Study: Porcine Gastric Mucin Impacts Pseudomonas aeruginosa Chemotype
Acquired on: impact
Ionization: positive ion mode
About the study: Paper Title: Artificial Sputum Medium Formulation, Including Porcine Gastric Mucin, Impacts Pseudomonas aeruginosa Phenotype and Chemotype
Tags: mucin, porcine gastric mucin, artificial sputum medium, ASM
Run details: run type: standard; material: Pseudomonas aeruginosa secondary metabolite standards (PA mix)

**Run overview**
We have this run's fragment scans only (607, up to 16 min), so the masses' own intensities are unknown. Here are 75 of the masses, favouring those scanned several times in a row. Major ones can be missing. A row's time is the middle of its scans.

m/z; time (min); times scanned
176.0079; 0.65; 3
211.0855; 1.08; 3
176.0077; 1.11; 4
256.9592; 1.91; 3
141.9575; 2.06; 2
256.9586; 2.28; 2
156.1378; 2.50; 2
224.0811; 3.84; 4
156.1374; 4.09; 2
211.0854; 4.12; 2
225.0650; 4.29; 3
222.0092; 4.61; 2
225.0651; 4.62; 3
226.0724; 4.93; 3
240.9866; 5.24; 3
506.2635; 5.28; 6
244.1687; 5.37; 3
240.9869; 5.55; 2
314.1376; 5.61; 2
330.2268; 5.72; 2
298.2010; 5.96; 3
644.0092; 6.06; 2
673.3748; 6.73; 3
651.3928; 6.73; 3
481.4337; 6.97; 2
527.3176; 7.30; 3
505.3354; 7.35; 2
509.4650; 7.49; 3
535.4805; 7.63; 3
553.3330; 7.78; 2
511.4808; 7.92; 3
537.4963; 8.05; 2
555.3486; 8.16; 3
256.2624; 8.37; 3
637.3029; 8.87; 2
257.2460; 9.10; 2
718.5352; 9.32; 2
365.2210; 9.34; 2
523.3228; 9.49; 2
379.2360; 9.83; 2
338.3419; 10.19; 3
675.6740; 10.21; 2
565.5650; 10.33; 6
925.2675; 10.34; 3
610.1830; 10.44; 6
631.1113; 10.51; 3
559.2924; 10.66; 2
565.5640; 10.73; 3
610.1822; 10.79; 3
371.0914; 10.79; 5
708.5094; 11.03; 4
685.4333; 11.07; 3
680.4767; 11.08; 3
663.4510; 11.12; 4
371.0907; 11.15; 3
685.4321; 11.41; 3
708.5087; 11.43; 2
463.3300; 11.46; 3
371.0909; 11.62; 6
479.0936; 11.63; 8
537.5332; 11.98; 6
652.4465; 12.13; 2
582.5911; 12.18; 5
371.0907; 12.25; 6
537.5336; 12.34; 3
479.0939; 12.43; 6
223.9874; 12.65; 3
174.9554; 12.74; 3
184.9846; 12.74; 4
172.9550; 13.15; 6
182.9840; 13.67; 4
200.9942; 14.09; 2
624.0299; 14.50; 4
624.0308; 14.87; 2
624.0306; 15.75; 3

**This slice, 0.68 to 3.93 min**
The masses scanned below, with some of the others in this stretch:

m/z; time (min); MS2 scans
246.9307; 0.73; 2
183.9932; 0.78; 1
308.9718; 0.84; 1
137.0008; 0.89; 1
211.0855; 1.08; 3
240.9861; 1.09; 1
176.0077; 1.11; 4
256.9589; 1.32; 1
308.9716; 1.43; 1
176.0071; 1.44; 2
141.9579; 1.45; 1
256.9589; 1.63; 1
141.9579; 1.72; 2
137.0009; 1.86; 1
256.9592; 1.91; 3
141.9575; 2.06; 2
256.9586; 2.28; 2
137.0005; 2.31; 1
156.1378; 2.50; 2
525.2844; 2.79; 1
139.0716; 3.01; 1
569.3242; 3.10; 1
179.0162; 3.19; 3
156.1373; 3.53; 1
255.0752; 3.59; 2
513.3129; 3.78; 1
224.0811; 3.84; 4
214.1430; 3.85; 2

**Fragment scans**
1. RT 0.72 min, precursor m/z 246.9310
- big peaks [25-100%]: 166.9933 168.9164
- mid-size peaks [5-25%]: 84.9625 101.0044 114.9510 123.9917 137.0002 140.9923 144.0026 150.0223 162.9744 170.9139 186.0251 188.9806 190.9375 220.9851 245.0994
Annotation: Likely inorganic or metal-containing ion. A better scan would help confirm this. (p = 0.78)

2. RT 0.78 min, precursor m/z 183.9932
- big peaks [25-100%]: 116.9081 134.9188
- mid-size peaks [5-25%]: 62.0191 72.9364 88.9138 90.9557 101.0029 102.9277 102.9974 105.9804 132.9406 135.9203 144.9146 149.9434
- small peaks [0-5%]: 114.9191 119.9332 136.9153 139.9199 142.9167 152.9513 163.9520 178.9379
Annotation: Likely inorganic or metal-containing ion. (p = 0.65)

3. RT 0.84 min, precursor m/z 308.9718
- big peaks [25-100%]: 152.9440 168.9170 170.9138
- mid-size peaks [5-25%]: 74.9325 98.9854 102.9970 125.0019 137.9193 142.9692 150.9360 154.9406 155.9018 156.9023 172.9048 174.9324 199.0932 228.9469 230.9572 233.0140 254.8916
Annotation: Likely inorganic or metal-containing ion. (p = 0.80)

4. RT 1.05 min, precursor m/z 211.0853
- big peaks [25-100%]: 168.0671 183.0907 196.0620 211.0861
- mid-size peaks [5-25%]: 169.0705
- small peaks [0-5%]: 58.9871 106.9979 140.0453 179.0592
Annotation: Putatively Pyocyanin (C13H10N2O, [M+H]+): Cn1c2cccc(=O)c-2nc2ccccc21.
Assigned peaks:
  211.0861 C13H11N2O+ precursor
  196.0620 C12H8N2O+•
  183.0907 C12H11N2+
  168.0671 C11H8N2+•

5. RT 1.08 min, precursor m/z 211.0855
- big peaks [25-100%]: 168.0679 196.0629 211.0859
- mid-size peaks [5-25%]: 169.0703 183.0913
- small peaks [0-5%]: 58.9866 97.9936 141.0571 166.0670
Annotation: [M+H]+ of Pyocyanin (C13H10N2O); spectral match. Cn1c2cccc(=O)c-2nc2ccccc21.
Assigned peaks:
  211.0859 C13H11N2O+ precursor
  196.0629 C12H8N2O+•
  183.0913 C12H11N2+
  168.0679 C11H8N2+•

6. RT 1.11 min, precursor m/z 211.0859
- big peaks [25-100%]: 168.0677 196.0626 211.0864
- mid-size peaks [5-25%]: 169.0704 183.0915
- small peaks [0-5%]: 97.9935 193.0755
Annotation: [M+H]+ of C13H10N2O, probably Pyocyanin, C[n+]1c2ccccc2nc2c([O-])cccc21. (p = 0.89).
Assigned peaks:
  211.0864 C13H11N2O+ precursor
  196.0626 C12H8N2O+•
  183.0915 C12H11N2+
  168.0677 C11H8N2+•
Possible structures for C13H10N2O [M+H]+ (probability):
  0.89 Pyocyanin, C[n+]1c2ccccc2nc2c([O-])cccc21
  0.11 none of these

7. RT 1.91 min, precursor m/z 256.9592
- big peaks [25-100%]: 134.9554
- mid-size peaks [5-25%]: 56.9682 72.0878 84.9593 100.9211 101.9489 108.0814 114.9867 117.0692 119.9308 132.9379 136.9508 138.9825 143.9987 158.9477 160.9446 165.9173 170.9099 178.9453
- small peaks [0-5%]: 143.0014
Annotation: Likely inorganic or metal-containing ion. (p = 0.65)

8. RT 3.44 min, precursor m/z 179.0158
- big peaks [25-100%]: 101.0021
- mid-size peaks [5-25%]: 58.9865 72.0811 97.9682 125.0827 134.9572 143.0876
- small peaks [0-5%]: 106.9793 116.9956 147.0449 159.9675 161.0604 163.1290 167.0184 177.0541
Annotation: Tentative composition C4H12NaO2S2+. Another ion of the same compound would help confirm this. (p = 0.57).
Assigned peaks:
  101.0021 C2H6NaOS+

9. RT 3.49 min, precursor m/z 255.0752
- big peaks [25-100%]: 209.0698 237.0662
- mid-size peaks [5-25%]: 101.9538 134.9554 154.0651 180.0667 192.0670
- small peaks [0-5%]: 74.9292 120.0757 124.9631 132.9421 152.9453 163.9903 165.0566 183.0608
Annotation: Ion C14H11N2O3+, likely [M+H]+ of C14H10N2O3; structure open. (p = 0.93).
Assigned peaks:
  237.0662 C14H9N2O2+
  209.0698 C13H9N2O+
  154.0651 C11H8N+

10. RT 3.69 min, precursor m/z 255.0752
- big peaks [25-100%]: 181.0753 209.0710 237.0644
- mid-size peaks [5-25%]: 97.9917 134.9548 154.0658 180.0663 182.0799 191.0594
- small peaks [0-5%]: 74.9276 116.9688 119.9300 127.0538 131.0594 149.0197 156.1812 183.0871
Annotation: Ion C14H11N2O3+, likely [M+H]+ of C14H10N2O3; structure open. (p = 0.92).
Assigned peaks:
  237.0644 C14H9N2O2+
  209.0710 C13H9N2O+
  191.0594 C13H7N2+
  181.0753 C12H9N2+

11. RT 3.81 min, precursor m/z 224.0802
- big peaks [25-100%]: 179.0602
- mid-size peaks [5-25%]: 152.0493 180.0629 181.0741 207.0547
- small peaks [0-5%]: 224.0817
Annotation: C13H9N3O, seen as [M+H]+; assigned to phenazine-1-carboxamide, NC(=O)c1cccc2nc3ccccc3nc12. (p = 0.94). Class: Diazanaphthalenes.
Assigned peaks:
  224.0817 C13H10N3O+ precursor
  207.0547 C13H7N2O+
  179.0602 C12H7N2+
  152.0493 C11H6N+
Possible structures for C13H9N3O [M+H]+ (probability):
  0.94 phenazine-1-carboxamide, NC(=O)c1cccc2nc3ccccc3nc12
  0.06 none of these

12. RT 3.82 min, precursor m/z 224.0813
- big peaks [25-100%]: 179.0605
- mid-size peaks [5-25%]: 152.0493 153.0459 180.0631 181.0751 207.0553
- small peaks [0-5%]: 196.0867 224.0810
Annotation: [M+H]+ of C13H9N3O. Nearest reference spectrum phenazine-1-carboxamide, c1ccc2nc3cccc(C(N)=O)c3nc2c1; the fit is partial, so an isomer is as likely.
Assigned peaks:
  224.0810 C13H10N3O+ precursor
  207.0553 C13H7N2O+
  179.0605 C12H7N2+
  152.0493 C11H6N+

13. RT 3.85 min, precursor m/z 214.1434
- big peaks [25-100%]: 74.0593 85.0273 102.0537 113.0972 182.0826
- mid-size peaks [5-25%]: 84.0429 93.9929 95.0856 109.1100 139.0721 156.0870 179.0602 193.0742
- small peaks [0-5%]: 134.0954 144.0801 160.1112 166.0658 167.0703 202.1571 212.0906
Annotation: Composition C11H20NO3+; not identified further. (p = 0.92).
Assigned peaks:
  160.1112 C11H14N+
  144.0801 C10H10N+
  134.0954 C9H12N+
  102.0537 C4H8NO2+
  95.0856 C7H11+
  85.0273 C4H5O2+
  74.0593 C3H8NO+

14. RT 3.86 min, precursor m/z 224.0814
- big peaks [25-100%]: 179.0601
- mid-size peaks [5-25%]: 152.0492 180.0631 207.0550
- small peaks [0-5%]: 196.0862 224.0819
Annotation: C13H9N3O, seen as [M+H]+; assigned to phenazine-1-carboxamide, NC(=O)c1cccc2nc3ccccc3nc12. (p = 0.93).
Assigned peaks:
  224.0819 C13H10N3O+ precursor
  207.0550 C13H7N2O+
  179.0601 C12H7N2+
  152.0492 C11H6N+
Possible structures for C13H9N3O [M+H]+ (probability):
  0.93 phenazine-1-carboxamide, NC(=O)c1cccc2nc3ccccc3nc12
  0.07 none of these

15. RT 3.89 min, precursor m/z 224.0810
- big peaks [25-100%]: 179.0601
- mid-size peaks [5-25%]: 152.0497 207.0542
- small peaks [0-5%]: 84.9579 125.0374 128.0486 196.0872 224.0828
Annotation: C13H9N3O, seen as [M+H]+; assigned to phenazine-1-carboxamide, NC(=O)c1cccc2nc3ccccc3nc12. (p = 0.91).
Assigned peaks:
  224.0828 C13H10N3O+ precursor
  207.0542 C13H7N2O+
  179.0601 C12H7N2+
  152.0497 C11H6N+
Possible structures for C13H9N3O [M+H]+ (probability):
  0.91 phenazine-1-carboxamide, NC(=O)c1cccc2nc3ccccc3nc12
  0.09 none of these

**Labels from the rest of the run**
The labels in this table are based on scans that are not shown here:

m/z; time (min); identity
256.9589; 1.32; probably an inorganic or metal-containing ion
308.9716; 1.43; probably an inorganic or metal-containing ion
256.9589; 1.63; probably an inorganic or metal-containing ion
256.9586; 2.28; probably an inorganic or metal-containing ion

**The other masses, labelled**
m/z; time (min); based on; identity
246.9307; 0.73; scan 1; probably an inorganic or metal-containing ion
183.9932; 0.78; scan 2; probably an inorganic or metal-containing ion
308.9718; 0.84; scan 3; probably an inorganic or metal-containing ion
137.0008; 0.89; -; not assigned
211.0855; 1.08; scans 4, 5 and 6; putatively Pyocyanin, C13H10N2O [M+H]+
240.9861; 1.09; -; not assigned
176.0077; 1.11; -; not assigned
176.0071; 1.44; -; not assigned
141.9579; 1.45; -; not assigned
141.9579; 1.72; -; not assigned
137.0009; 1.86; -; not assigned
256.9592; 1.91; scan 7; probably an inorganic or metal-containing ion
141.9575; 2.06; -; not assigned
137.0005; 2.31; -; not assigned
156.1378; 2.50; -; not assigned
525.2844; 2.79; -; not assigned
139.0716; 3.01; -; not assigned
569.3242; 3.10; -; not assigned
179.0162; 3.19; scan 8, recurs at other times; tentatively C4H12NaO2S2+ (perhaps background, or a peak's tail)
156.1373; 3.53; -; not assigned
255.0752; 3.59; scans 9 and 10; probably C14H10N2O3 [M+H]+
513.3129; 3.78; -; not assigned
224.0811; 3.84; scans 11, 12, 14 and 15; phenazine-1-carboxamide, C13H9N3O [M+H]+
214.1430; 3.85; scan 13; C11H20NO3+